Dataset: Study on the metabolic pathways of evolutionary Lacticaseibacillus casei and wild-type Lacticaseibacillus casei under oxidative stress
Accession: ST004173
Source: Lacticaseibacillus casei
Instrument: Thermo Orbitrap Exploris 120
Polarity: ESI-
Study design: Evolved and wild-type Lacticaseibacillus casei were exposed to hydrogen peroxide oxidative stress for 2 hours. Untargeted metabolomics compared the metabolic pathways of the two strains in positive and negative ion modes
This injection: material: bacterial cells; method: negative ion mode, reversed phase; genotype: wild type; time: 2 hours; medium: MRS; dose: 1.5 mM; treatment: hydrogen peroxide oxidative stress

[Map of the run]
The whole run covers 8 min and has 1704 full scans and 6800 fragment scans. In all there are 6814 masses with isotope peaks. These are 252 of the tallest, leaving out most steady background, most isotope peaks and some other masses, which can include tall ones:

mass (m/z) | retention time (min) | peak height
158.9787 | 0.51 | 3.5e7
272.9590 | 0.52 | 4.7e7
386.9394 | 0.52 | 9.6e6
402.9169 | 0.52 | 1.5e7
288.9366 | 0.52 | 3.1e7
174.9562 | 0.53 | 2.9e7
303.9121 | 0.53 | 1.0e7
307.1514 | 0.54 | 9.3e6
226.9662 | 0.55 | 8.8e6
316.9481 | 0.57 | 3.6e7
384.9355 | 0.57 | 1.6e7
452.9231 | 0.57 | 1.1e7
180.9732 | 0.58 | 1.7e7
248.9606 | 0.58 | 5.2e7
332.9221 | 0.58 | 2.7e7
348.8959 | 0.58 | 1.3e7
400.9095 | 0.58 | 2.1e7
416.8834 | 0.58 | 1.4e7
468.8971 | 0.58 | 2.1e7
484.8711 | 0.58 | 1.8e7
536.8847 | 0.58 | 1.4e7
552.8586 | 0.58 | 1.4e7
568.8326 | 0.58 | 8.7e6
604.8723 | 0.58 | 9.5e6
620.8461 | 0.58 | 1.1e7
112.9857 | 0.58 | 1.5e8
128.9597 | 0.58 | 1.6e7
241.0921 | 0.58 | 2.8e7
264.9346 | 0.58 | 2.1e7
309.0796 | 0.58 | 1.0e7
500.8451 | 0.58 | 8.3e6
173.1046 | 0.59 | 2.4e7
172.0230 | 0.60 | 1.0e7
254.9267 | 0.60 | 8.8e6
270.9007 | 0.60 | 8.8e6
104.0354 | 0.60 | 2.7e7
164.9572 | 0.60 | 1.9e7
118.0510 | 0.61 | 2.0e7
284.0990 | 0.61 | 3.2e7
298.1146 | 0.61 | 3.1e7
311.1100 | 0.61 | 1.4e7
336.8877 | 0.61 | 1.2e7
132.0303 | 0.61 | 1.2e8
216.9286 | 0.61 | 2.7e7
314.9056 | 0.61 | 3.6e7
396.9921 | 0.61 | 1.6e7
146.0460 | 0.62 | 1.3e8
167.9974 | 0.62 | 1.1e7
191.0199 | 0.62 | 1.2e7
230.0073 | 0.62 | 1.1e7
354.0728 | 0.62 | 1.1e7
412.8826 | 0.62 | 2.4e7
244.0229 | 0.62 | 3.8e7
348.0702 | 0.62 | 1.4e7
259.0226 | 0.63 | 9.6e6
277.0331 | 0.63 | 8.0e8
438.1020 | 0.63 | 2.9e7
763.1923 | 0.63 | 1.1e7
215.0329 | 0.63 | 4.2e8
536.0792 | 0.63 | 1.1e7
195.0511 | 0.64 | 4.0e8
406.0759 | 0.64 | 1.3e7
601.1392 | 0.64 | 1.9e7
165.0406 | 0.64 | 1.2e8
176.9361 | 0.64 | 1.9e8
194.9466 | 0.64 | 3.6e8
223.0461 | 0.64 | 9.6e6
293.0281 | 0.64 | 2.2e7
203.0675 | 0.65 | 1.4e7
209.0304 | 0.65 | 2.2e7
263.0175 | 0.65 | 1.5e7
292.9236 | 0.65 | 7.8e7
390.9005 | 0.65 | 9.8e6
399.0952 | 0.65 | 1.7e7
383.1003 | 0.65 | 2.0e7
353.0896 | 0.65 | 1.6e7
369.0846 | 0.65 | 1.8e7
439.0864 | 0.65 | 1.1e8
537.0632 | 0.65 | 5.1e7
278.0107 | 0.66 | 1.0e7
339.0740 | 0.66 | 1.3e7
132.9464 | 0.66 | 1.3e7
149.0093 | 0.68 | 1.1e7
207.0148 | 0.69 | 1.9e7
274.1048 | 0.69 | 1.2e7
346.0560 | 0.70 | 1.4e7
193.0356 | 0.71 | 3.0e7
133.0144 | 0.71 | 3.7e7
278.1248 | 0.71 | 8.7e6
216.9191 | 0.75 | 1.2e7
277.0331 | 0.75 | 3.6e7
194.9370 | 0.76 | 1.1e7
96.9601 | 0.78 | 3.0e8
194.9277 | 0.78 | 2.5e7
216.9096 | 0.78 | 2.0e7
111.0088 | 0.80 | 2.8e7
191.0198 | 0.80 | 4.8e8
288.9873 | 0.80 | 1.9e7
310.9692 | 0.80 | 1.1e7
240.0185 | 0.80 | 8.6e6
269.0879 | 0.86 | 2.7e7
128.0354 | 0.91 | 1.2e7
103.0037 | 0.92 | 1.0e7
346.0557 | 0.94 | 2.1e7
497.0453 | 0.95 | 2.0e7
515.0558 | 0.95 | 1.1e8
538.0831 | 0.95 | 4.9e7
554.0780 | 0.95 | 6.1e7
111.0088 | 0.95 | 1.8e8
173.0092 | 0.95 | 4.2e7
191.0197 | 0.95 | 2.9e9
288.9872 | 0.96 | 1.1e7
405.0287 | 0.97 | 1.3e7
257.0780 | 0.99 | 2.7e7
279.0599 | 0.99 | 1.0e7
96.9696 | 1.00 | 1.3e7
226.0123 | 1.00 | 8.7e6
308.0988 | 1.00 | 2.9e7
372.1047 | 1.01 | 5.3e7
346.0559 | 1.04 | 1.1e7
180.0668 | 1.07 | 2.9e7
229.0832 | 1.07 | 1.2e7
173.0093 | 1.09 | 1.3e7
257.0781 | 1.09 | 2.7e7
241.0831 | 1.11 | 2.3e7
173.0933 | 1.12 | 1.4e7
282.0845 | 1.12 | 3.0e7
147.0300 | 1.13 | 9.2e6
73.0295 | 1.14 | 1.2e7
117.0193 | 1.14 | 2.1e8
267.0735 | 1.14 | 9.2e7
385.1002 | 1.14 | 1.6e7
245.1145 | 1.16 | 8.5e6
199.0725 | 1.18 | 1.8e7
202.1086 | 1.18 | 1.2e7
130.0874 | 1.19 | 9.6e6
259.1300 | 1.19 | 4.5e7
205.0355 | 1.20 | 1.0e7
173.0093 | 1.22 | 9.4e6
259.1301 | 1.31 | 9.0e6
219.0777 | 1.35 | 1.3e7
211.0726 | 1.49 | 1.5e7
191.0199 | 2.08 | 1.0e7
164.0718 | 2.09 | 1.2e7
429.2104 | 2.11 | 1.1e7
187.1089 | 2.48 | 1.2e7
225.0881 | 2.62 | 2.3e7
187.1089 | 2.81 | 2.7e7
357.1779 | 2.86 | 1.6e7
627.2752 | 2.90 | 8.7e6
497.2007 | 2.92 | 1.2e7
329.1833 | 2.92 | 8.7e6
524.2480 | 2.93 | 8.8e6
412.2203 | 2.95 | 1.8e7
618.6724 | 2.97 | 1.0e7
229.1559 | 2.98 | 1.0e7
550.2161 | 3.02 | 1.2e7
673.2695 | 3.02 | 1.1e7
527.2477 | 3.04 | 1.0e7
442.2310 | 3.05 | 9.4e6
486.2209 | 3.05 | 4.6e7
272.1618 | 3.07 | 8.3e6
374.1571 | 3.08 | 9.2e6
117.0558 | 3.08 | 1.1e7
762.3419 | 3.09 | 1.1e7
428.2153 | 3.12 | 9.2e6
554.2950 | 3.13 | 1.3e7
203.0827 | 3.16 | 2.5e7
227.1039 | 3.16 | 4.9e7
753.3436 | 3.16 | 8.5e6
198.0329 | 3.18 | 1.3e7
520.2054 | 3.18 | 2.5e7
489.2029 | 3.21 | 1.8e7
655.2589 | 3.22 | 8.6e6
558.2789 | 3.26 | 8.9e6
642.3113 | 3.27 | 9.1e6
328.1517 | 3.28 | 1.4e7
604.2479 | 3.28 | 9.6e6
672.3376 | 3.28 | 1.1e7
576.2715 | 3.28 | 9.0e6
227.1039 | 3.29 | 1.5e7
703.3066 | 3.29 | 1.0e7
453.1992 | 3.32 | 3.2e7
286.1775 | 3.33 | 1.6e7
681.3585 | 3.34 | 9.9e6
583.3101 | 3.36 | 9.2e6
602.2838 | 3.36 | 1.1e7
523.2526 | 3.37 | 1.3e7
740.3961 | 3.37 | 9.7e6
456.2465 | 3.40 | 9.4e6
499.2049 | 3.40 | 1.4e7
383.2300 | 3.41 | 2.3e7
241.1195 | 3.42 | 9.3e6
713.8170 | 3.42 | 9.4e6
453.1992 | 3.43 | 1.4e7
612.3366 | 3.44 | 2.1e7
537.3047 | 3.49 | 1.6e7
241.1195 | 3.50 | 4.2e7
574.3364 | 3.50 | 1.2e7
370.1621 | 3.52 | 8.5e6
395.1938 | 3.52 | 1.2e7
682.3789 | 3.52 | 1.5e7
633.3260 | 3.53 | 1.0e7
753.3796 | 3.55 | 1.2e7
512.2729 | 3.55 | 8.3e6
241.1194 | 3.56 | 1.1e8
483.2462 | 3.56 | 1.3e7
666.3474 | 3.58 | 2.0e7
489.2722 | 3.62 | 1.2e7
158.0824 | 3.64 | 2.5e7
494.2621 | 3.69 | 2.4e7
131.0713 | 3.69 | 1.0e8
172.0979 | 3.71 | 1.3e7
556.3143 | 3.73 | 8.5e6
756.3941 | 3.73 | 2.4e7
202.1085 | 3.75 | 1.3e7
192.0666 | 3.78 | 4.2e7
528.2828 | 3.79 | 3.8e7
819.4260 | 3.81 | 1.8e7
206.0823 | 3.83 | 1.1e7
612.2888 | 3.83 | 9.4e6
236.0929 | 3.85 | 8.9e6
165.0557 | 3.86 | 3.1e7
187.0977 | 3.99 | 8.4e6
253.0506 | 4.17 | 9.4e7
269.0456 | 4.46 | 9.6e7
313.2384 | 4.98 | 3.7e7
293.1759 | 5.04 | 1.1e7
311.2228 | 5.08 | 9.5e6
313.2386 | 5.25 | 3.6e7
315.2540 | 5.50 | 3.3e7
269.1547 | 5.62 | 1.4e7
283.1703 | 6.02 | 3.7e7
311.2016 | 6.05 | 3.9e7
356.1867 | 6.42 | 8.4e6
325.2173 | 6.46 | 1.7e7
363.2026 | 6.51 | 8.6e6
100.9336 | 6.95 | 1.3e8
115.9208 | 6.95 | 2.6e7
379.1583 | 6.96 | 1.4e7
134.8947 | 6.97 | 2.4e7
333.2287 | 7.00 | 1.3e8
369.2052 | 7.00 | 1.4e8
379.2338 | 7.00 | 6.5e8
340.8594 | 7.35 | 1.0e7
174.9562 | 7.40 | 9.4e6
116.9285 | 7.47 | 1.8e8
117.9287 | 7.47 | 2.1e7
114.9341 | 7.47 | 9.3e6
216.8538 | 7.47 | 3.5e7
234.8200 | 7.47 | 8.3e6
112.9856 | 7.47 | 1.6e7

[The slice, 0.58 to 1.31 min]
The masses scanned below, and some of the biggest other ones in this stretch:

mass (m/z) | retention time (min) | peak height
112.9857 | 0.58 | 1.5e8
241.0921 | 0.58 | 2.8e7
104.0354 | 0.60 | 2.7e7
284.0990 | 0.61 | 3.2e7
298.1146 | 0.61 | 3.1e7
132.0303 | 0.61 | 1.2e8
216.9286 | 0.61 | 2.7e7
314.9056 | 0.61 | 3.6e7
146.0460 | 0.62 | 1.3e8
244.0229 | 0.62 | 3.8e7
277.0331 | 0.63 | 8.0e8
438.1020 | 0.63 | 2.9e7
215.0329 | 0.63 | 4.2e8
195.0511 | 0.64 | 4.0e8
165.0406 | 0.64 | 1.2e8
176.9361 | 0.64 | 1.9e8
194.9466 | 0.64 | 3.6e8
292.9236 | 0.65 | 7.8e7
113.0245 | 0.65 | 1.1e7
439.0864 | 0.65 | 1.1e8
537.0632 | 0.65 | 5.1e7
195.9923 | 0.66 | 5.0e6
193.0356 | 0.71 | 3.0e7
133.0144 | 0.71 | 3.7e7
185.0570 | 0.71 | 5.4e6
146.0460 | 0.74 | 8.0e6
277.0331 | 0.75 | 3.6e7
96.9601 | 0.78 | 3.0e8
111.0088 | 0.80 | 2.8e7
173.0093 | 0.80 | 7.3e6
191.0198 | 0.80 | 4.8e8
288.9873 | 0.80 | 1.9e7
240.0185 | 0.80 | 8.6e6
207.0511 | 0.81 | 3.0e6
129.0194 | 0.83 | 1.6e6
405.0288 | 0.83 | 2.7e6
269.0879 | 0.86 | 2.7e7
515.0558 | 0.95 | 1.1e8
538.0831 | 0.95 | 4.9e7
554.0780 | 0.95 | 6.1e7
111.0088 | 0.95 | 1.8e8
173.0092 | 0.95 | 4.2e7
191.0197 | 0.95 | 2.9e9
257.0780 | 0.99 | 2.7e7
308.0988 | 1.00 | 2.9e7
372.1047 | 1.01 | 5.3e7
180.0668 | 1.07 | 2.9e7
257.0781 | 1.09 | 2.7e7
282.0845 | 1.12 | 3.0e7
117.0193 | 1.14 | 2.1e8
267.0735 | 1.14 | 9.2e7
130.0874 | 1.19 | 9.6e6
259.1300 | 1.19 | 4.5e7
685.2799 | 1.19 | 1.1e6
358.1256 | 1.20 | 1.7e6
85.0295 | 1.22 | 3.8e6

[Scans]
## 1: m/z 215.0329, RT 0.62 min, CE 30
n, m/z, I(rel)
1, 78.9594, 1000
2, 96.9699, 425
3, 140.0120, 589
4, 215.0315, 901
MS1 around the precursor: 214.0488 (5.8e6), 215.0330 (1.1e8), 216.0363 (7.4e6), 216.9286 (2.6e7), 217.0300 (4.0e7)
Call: Likely formula C5H13O7P ([M-H]-, ion C5H12O7P-). (p = 0.95). Likely class: Organic phosphoric acids and derivatives.
Structure candidates for C5H13O7P [M-H]-, most likely first:
  2-C-Methylerythritol 4-phosphate, CC(O)(CO)C(O)COP(=O)(O)O: 0.38
  [2-hydroxy-3-(2-hydroxyethoxy)propyl] dihydrogen phosphate, O=P(O)(O)OCC(O)COCCO: 0.06
  2,3-dihydroxypropyl 2-hydroxyethyl hydrogen phosphate, O=P(O)(OCCO)OCC(O)CO: 0.05
  1-hydroxy-pentane-3,4-diol-5-phosphate, O=P(O)(O)OCC(O)C(O)CCO: 0.04
  none of these: 0.47
Peak assignments:
  78.9594: O3P- (C5H12O4 lost)
  96.9699: H2O4P- (C5H10O3 lost)
  215.0315: C5H12O7P- (precursor)

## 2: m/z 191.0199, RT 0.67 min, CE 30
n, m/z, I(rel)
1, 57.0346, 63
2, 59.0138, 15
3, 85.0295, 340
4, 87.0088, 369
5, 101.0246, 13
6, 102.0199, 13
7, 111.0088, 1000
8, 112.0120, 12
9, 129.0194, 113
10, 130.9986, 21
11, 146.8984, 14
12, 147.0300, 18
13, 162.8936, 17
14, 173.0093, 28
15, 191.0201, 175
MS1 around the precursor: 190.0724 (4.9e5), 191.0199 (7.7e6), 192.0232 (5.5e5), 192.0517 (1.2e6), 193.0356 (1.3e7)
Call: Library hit: Citric acid; C6H8O7; [M-H]-; O=C(O)CC(O)(CC(=O)O)C(=O)O.
Peak assignments:
  57.0346: C3H5O- (C3H2O6 lost)
  85.0295: C4H5O2- (C2H2O5 lost)
  87.0088: C3H3O3- (C3H4O4 lost)
  101.0246: C4H5O3- (C2H2O4 lost)
  111.0088: C5H3O3- (CH4O4 lost)
  129.0194: C5H5O4- (CH2O3 lost)
  130.9986: C4H3O5- from *C(O)(CC(=O)O)C(=O)O
  147.0300: C5H7O5- (CO2 lost)
  173.0093: C6H5O6- (H2O lost)
  191.0201: C6H7O7- (precursor)

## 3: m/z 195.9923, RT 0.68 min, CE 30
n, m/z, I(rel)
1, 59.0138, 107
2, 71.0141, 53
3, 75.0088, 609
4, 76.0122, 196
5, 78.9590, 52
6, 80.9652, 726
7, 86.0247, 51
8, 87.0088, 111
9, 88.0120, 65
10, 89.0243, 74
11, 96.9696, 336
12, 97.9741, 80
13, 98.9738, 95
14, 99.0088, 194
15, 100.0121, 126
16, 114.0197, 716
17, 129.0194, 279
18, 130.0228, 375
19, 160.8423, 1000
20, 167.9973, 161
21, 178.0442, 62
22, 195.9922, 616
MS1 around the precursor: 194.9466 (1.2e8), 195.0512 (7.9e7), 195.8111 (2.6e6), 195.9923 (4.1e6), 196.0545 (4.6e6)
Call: Small ions: 114.0197 C4H4NO3-, 99.0088 C4H3O3-, 89.0243 C3H5O3-, 87.0088 C3H3O3-, 86.0247 C3H4NO2-, 75.0088 C2H3O3-, 71.0141 C3H3O2-, 59.0138 C2H3O2-. No formula scored well. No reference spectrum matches. The spectrum may be mixed.

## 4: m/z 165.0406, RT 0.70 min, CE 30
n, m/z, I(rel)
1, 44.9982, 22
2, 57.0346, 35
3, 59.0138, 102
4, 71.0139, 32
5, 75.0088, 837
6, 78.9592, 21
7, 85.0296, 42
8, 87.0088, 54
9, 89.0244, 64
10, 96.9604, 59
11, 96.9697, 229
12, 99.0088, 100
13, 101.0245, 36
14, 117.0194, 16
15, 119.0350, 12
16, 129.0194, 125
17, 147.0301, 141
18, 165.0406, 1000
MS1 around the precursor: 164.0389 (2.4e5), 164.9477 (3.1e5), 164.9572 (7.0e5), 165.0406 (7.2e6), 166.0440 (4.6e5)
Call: Ion formula C5H9O6-; adduct and structure open. (p = 1.00). Likely class: Organooxygen compounds.
Peak assignments:
  57.0346: C3H5O- (C2H4O5 lost)
  59.0138: C2H3O2- (C3H6O4 lost)
  75.0088: C2H3O3- (C3H6O3 lost)
  85.0296: C4H5O2- (CH4O4 lost)
  87.0088: C3H3O3- (C2H6O3 lost)
  89.0244: C3H5O3- (C2H4O3 lost)
  99.0088: C4H3O3-
  101.0245: C4H5O3- (CH2O2 + H2O lost)
  129.0194: C5H5O4- (2 H2O lost)
  147.0301: C5H7O5- (H2O lost)
  165.0406: C5H9O6- (precursor)

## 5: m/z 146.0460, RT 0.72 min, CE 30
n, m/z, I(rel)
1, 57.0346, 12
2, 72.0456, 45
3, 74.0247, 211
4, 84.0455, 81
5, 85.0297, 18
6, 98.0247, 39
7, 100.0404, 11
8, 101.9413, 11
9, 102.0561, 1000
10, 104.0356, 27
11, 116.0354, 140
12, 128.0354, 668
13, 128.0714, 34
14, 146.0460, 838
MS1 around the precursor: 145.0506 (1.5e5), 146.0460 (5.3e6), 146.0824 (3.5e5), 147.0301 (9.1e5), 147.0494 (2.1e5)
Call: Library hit: glutamic acid; C5H9NO4; [M-H]-; OC(=O)CCC(N)C(=O)O. (Organic acids and derivatives / Carboxylic acids and derivatives).
Peak assignments:
  74.0247: C2H4NO2- glycinate
  85.0297: C4H5O2- (CH3NO2 lost)
  100.0404: C4H6NO2- (CH2O2 lost)
  102.0561: C4H8NO2- (CO2 lost)
  128.0354: C5H6NO3- (H2O lost)
  146.0460: C5H8NO4- (precursor)

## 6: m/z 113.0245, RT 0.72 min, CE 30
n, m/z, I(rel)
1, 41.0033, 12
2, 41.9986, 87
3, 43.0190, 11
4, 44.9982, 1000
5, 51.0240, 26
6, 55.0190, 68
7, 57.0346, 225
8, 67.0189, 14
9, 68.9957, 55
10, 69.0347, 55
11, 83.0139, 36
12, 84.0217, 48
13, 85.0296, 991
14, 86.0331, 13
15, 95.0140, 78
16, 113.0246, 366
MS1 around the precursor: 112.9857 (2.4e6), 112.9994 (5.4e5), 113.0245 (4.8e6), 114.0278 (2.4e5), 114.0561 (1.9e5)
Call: Ion formula C5H5O3-; adduct and structure open. (p = 1.00).
Peak assignments:
  44.9982: CHO2- (C4H4O lost)
  55.0190: C3H3O- (C2H2O2 lost)
  57.0346: C3H5O- (C2O2 lost)
  69.0347: C4H5O- (CO2 lost)
  85.0296: C4H5O2- (CO lost)
  95.0140: C5H3O2- (H2O lost)
  113.0246: C5H5O3- (precursor)

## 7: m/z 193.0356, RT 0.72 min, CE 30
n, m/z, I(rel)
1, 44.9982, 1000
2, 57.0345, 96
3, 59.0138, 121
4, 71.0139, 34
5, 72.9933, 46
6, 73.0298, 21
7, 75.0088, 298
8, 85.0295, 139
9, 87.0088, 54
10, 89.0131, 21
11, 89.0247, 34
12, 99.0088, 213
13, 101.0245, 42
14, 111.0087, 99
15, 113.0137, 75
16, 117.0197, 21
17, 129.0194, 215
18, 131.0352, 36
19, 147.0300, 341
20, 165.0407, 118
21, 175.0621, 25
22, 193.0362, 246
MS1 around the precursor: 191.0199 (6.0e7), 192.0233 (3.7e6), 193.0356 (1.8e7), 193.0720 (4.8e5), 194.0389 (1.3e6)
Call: Ion formula C6H9O7-; adduct and structure open. (p = 0.98).
Peak assignments:
  44.9982: CHO2- (C5H8O5 lost)
  57.0345: C3H5O- (C3H4O6 lost)
  59.0138: C2H3O2- (C4H6O5 lost)
  72.9933: C2HO3- (C4H8O4 lost)
  75.0088: C2H3O3- (C4H6O4 lost)
  85.0295: C4H5O2- (C2H4O5 lost)
  87.0088: C3H3O3- (C3H6O4 lost)
  99.0088: C4H3O3- (C2H6O4 lost)
  101.0245: C4H5O3- (C2H4O4 lost)
  111.0087: C5H3O3-
  129.0194: C5H5O4- (CH2O2 + H2O lost)
  147.0300: C5H7O5- (CH2O2 lost)
  165.0407: C5H9O6- (CO lost)
  193.0362: C6H9O7- (precursor)

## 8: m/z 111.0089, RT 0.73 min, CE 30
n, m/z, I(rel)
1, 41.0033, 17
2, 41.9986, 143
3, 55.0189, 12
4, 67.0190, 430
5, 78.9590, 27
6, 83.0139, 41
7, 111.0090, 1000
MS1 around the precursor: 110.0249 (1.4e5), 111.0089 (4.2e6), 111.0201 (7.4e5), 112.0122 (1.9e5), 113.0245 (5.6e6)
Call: Appears at about the same time as scan 2, which has this ion among its fragments, so it may be a piece broken off in the ion source. From this scan alone: Likely formula C5H4O3 ([M-H]-, ion C5H3O3-). (p = 0.98).
Structure candidates for C5H4O3 [M-H]-, most likely first:
  5-hydroxyfuran-2-carbaldehyde, O=Cc1ccc(O)o1: 0.12
  5-hydroxypyran-2-one, O=c1ccc(O)co1: 0.04
  3-hydroxy-2H-pyran-2-one, O=c1occcc1O: 0.04
  none of these: 0.80
Peak assignments:
  67.0190: C4H3O- (CO2 lost)
  83.0139: C4H3O2- (CO lost)
  111.0090: C5H3O3- (precursor)

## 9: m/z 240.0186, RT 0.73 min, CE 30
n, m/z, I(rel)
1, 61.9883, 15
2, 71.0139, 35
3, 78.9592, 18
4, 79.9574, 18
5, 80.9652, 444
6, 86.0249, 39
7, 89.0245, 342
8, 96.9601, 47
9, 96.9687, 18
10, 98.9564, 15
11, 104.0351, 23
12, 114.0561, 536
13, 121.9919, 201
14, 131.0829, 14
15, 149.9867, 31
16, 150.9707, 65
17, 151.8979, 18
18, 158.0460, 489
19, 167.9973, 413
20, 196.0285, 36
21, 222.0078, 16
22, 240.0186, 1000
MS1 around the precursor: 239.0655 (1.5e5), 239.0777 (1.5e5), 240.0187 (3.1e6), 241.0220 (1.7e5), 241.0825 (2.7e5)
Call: Likely formula C6H11NO7S ([M-H]-, ion C6H10NO7S-). (p = 0.99). Likely class: Carboxylic acids and derivatives.
Structure candidates for C6H11NO7S [M-H]-, most likely first:
  CC(O)C(=O)NC(CS(=O)(=O)O)C(=O)O (in silico): 0.14
  CC(OC(=O)C(N)CS(=O)(=O)O)C(=O)O (in silico): 0.07
  none of these: 0.79
Peak assignments:
  71.0139: C3H3O2- (C3H7NO5S lost)
  80.9652: HO3S- (C6H9NO4 lost)
  86.0249: C3H4NO2- (C3H6O5S lost)
  89.0245: C3H5O3- (C3H5NO4S lost)
  96.9601: HO4S- (C6H9NO3 lost)
  104.0351: C3H6NO3- (C3H4O4S lost)
  114.0561: C5H8NO2- (CH2O5S lost)
  121.9919: C2H4NO3S- (C4H6O4 lost)
  149.9867: C3H4NO4S- (C3H6O3 lost)
  150.9707: C3H3O5S- (C3H7NO2 lost)
  158.0460: C6H8NO4- (H2O3S lost)
  167.9973: C3H6NO5S- (C3H4O2 lost)
  196.0285: C5H10NO5S- (CO2 lost)
  240.0186: C6H10NO7S- (precursor)

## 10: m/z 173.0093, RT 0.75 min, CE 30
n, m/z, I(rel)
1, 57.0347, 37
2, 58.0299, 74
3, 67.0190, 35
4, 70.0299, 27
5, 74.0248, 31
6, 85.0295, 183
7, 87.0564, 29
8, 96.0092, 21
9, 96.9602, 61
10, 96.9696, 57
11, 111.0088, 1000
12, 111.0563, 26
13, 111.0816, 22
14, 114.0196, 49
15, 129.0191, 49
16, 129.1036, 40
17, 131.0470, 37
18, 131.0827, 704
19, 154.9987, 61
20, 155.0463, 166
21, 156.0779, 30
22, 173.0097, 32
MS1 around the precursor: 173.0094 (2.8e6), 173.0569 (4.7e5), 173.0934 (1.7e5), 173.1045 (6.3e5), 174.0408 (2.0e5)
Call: Appears at about the same time as scan 2, and together they fit one molecule, C6H8O7, as [M-H]- there and [M-H-H2O]- here. That would make the ion C6H5O6-.
Structure candidates, most likely first:
  4-hydroxy-2,6-dioxooxane-4-carboxylic acid, O=C1CC(O)(C(=O)O)CC(=O)O1 as [M-H]- (in silico): 0.06
  5-oxooxolane-2,3-dicarboxylic acid, O=C1CC(C(=O)O)C(C(=O)O)O1 as [M-H]-: 0.06
  3-(carboxymethyl)-4-oxooxetane-2-carboxylic acid, O=C(O)CC1C(=O)OC1C(=O)O as [M-H]-: 0.05
  3,4-dihydroxyhexa-2,4-dienedioic acid, O=C(O)C=C(O)C(O)=CC(=O)O as [M-H]-: 0.04
  Citric acid, O=C(O)CC(O)(CC(=O)O)C(=O)O as [M-H-H2O]-: 0.04
  none of these: 0.75
Peak assignments:
  85.0295: C4H5O2- (C2O4 lost)
  111.0088: C5H3O3- (CH2O3 lost)
  129.0191: C5H5O4- (CO2 lost)
  173.0097: C6H5O6- (precursor)

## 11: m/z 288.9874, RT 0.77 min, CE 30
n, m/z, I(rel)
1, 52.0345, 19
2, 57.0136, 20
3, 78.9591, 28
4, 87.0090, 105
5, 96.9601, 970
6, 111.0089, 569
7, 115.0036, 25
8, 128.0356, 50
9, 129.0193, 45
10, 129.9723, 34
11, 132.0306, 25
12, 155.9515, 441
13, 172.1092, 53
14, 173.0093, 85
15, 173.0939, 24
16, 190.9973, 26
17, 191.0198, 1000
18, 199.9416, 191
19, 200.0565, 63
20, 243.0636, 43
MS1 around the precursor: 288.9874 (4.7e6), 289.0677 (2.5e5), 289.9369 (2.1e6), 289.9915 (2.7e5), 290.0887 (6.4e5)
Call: Ion formula C6H9O11S-; adduct and structure open. (p = 0.98).
Peak assignments:
  87.0090: C3H3O3-
  96.9601: HO4S- (C6H8O7 lost)
  111.0089: C5H3O3-
  129.0193: C5H5O4- (CH4O7S lost)
  191.0198: C6H7O7- (H2O4S lost)

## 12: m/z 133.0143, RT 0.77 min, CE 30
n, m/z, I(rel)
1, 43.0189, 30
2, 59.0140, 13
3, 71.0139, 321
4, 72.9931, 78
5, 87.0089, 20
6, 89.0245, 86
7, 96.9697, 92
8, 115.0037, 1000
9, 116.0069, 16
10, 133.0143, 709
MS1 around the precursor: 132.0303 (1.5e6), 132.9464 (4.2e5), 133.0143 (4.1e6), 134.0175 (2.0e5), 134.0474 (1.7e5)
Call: C4H6O5, seen as [M-H]-. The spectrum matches Malic acid, O=C(O)CC(O)C(=O)O (MSI level 2).
Peak assignments:
  43.0189: C2H3O- (C2H2O4 lost)
  59.0140: C2H3O2- acetate or sugar cross-ring ion
  71.0139: C3H3O2- (CH2O3 lost)
  72.9931: C2HO3- (C2H4O2 lost)
  87.0089: C3H3O3- (CH2O2 lost)
  89.0245: C3H5O3- (CO2 lost)
  115.0037: C4H3O4- (H2O lost)
  133.0143: C4H5O5- (precursor)

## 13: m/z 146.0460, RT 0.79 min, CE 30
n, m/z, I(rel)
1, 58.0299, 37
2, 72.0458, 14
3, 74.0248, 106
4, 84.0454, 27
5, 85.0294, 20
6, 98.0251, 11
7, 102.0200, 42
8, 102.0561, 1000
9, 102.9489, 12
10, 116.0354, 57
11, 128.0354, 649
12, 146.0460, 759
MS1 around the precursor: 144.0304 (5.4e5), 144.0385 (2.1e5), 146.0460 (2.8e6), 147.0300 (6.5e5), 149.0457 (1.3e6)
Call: [M-H]- of C5H9NO4: glutamic acid, NC(CCC(=O)O)C(=O)O. (p = 0.94). Likely class: Carboxylic acids and derivatives.
Structure candidates for C5H9NO4 [M-H]-, most likely first:
  glutamic acid, NC(CCC(=O)O)C(=O)O: 0.94
  none of these: 0.06
Peak assignments:
  74.0248: C2H4NO2- glycinate
  102.0200: C3H4NO3- (C2H4O lost)
  102.0561: C4H8NO2- (CO2 lost)
  116.0354: C4H6NO3- (CH2O lost)
  128.0354: C5H6NO3- (H2O lost)
  146.0460: C5H8NO4- (precursor)

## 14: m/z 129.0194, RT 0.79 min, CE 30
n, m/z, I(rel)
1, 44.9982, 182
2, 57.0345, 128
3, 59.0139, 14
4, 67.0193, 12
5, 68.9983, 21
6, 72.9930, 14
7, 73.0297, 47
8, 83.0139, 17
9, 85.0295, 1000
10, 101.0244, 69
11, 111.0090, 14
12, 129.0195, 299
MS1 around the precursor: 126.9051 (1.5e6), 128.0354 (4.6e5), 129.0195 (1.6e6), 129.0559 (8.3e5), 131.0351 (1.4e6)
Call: Ion formula C5H5O4-; adduct and structure open. (p = 1.00).
Peak assignments:
  44.9982: CHO2- (C4H4O2 lost)
  57.0345: C3H5O- (C2O3 lost)
  73.0297: C3H5O2- (C2O2 lost)
  85.0295: C4H5O2- (CO2 lost)
  101.0244: C4H5O3- (CO lost)
  129.0195: C5H5O4- (precursor)

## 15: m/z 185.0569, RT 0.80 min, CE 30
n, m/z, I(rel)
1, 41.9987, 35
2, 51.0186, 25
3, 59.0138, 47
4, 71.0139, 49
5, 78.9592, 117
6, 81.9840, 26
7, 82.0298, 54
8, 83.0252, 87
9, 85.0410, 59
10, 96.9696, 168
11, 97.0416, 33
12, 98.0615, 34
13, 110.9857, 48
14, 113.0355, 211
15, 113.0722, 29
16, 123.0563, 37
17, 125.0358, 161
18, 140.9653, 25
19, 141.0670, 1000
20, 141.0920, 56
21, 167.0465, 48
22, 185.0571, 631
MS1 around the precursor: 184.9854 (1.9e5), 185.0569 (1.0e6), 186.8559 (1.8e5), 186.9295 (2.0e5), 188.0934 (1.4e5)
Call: Ion formula C7H9N2O4-; adduct and structure open. (p = 1.00). Likely class: Carboxylic acids and derivatives.
Peak assignments:
  59.0138: C2H3O2- (C5H6N2O2 lost)
  71.0139: C3H3O2- (C4H6N2O2 lost)
  82.0298: C4H4NO- (C3H5NO3 lost)
  83.0252: C3H3N2O- (C4H6O3 lost)
  85.0410: C3H5N2O- (C4H4O3 lost)
  113.0355: C4H5N2O2- (C3H4O2 lost)
  125.0358: C5H5N2O2- (C2H4O2 lost)
  141.0670: C6H9N2O2- (CO2 lost)
  167.0465: C7H7N2O3- (H2O lost)
  185.0571: C7H9N2O4- (precursor)

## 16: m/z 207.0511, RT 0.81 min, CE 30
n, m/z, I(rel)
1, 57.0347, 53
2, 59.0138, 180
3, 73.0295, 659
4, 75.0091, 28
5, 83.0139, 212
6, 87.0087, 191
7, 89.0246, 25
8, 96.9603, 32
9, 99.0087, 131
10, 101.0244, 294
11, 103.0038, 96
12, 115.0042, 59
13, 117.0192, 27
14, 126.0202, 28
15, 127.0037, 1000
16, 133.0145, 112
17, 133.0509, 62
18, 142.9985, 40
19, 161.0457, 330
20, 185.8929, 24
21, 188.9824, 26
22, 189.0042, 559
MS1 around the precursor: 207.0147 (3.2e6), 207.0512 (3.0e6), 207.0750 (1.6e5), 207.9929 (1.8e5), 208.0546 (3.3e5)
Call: Ion formula C7H11O7-; adduct and structure open. (p = 1.00).
Peak assignments:
  57.0347: C3H5O- (C4H6O6 lost)
  59.0138: C2H3O2- (C5H8O5 lost)
  73.0295: C3H5O2- (C4H6O5 lost)
  83.0139: C4H3O2- (C3H8O5 lost)
  87.0087: C3H3O3- (C4H8O4 lost)
  99.0087: C4H3O3- (C3H8O4 lost)
  101.0244: C4H5O3- (C3H6O4 lost)
  103.0038: C3H3O4- (C4H8O3 lost)
  115.0042: C4H3O4- (C3H8O3 lost)
  127.0037: C5H3O4-
  133.0145: C4H5O5- (C3H6O2 lost)
  133.0509: C5H9O4- (C2H2O3 lost)
  142.9985: C5H3O5-
  161.0457: C6H9O5- (CH2O2 lost)

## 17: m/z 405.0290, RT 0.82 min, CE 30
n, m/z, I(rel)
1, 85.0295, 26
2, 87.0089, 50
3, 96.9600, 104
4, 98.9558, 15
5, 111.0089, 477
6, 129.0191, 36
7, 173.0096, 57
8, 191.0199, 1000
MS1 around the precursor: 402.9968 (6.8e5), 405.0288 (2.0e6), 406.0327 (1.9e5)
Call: Formula C18H14O9S ([M-H]-), rings plus double bonds: 12. No structure assigned.
Peak assignments:
  87.0089: C3H3O3-
  96.9600: HO4S-
  111.0089: C5H3O3-
  173.0096: C6H5O6-
  191.0199: C6H7O7-

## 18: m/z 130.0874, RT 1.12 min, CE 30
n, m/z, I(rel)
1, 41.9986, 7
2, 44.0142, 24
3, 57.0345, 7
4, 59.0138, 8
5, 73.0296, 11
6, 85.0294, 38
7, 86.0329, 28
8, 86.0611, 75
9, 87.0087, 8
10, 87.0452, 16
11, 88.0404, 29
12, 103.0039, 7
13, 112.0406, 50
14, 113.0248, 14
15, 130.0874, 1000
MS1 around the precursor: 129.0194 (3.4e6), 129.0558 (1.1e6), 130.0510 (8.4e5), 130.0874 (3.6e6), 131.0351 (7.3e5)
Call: Ion formula C6H12NO2-; adduct and structure open. May be an in-source fragment. (p = 1.00).
Peak assignments:
  41.9986: CNO- (C5H12O lost)
  44.0142: CH2NO- (C5H10O lost)
  57.0345: C3H5O- (C3H7NO lost)
  59.0138: C2H3O2- (C4H9N lost)
  73.0296: C3H5O2- (C3H7N lost)
  85.0294: C4H5O2- (C2H7N lost)
  86.0611: C4H8NO- (C2H4O lost)
  87.0452: C4H7O2- (C2H5N lost)
  88.0404: C3H6NO2- (C3H6 lost)
  130.0874: C6H12NO2- (precursor)

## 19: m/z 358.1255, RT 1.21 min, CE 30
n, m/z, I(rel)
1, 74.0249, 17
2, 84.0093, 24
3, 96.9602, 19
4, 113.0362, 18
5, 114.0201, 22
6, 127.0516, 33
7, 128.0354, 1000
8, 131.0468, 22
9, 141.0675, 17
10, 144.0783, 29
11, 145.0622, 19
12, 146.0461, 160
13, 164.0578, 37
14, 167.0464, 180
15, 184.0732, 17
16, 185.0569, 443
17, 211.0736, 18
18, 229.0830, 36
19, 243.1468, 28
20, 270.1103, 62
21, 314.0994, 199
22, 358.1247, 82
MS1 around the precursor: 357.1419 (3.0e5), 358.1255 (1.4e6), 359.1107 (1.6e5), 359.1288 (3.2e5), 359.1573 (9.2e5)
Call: Likely formula C14H21N3O8 ([M-H]-, ion C14H20N3O8-). (p = 0.97). Likely class: Polypeptides.
Structure candidates for C14H21N3O8 [M-H]-, most likely first:
  CC(O)C(NC(=O)C1CCC(=O)N1)C(=O)NC(CCC(=O)O)C(=O)O (in silico): 0.19
  none of these: 0.81
Peak assignments:
  128.0354: C5H6NO3-
  146.0461: C5H8NO4-
  167.0464: C7H7N2O3- (C7H13NO5 lost)
  185.0569: C7H9N2O4- (C7H11NO4 lost)
  270.1103: C11H16N3O5- (C3H4O3 lost)
  314.0994: C12H16N3O7- (C2H4O lost)
  358.1247: C14H20N3O8- (precursor)

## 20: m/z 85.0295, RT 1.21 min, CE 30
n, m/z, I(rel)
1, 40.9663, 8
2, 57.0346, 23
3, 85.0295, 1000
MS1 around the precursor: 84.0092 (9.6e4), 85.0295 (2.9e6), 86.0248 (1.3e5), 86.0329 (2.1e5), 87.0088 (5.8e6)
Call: Likely formula C4H6O2 ([M-H]-, ion C4H5O2-). This scan alone may not settle the call. (p = 0.87).
Structure candidates for C4H6O2 [M-H]-, most likely first:
  Methacrylic acid, C=C(C)C(=O)O: 0.35
  Cyclopropane carboxylic acid, O=C(O)C1CC1: 0.06
  5-oxabicyclo[2.1.0]pentan-1-ol, OC12CCC1O2: 0.06
  none of these: 0.53
Peak assignments:
  57.0346: C3H5O- (CO lost)
  85.0295: C4H5O2- (precursor)

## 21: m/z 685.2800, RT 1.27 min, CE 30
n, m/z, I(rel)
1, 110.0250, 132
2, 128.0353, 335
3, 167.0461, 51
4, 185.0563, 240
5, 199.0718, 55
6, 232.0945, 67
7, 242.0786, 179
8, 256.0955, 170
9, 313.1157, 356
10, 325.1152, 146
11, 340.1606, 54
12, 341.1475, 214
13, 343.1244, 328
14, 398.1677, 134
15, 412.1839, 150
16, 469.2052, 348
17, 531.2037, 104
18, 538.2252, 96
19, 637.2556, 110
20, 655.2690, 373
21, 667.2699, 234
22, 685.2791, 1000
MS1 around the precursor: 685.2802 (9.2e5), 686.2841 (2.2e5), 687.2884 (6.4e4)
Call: Formula C33H40F2N6O8 ([M-H]-), rings plus double bonds: 16. No structure assigned.
Peak assignments:
  128.0353: C5H6NO3-
  167.0461: C7H7N2O3-
  185.0563: C7H9N2O4-
  199.0718: C8H11N2O4-
  256.0955: C7H15FN3O6-
  637.2556: C32H36FN5O8-•
  655.2690: C32H37F2N6O7- (CH2O lost)
  667.2699: C33H37F2N6O7- (H2O lost)
  685.2791: C33H39F2N6O8- (precursor)

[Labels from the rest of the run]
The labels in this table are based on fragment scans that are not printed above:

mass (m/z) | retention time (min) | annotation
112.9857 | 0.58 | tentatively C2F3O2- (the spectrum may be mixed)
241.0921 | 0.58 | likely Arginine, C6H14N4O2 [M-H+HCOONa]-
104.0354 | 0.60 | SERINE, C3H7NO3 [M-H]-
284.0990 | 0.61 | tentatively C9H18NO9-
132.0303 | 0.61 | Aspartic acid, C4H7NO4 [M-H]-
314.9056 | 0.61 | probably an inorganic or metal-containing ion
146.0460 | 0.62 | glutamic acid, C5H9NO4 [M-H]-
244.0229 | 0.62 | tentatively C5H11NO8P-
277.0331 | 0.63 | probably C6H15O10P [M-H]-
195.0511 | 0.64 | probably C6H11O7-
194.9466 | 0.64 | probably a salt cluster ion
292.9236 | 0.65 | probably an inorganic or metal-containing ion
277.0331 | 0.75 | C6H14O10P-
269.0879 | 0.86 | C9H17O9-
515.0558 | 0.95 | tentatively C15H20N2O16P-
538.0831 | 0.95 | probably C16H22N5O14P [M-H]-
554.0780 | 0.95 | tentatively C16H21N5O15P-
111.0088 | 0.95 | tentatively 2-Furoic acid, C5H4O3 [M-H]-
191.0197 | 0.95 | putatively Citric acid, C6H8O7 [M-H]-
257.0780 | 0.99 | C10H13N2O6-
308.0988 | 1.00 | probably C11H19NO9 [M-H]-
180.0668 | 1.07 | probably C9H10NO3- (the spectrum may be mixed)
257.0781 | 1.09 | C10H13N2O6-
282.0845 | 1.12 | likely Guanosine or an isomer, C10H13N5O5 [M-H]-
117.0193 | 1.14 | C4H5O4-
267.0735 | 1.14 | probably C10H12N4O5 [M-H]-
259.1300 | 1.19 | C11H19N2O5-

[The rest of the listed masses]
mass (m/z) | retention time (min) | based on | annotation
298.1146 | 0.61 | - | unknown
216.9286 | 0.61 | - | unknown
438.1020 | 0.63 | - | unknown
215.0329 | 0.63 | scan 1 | probably C5H13O7P [M-H]-
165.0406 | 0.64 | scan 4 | C5H9O6-
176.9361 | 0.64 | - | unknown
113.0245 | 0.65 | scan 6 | C5H5O3-
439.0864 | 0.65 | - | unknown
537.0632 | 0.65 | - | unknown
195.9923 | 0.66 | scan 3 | unknown
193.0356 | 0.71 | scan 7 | C6H9O7-
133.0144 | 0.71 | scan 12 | putatively Malic acid, C4H6O5 [M-H]-
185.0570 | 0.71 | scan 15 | C7H9N2O4-
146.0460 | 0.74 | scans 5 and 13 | putatively glutamic acid, C5H9NO4 [M-H]-
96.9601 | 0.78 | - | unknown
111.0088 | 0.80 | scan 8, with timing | C5H3O3-, probably an in-source fragment of the molecule that gives 191.0198 (putatively Citric acid)
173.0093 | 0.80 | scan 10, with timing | probably [M-H-H2O]- of the molecule that gives 191.0198 (putatively Citric acid)
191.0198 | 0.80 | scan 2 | putatively Citric acid, C6H8O7 [M-H]-
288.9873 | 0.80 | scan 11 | C6H9O11S-
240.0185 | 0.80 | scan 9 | probably C6H11NO7S [M-H]-
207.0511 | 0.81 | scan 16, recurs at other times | C7H11O7- (perhaps background, or a peak's tail)
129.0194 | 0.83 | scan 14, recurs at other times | C5H5O4- (perhaps background, or a peak's tail)
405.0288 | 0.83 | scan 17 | probably C18H14O9S [M-H]-
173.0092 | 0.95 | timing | probably [M-H-H2O]- of the molecule that gives 191.0197 (putatively Citric acid)
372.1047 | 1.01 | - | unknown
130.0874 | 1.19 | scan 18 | C6H12NO2-
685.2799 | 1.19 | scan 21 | probably C33H40F2N6O8 [M-H]-
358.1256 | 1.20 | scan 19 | probably C14H21N3O8 [M-H]-
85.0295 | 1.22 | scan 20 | probably C4H6O2 [M-H]-

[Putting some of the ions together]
- At 0.80 min, 3 masses probably come from one molecule, putatively Citric acid (C6H8O7): 191.0198 [M-H]-, 173.0093 [M-H-H2O]- and 111.0088 fragment.
- At 0.95 min, 2 masses probably come from one molecule, putatively Citric acid (C6H8O7): 191.0197 [M-H]- and 173.0092 [M-H-H2O]-.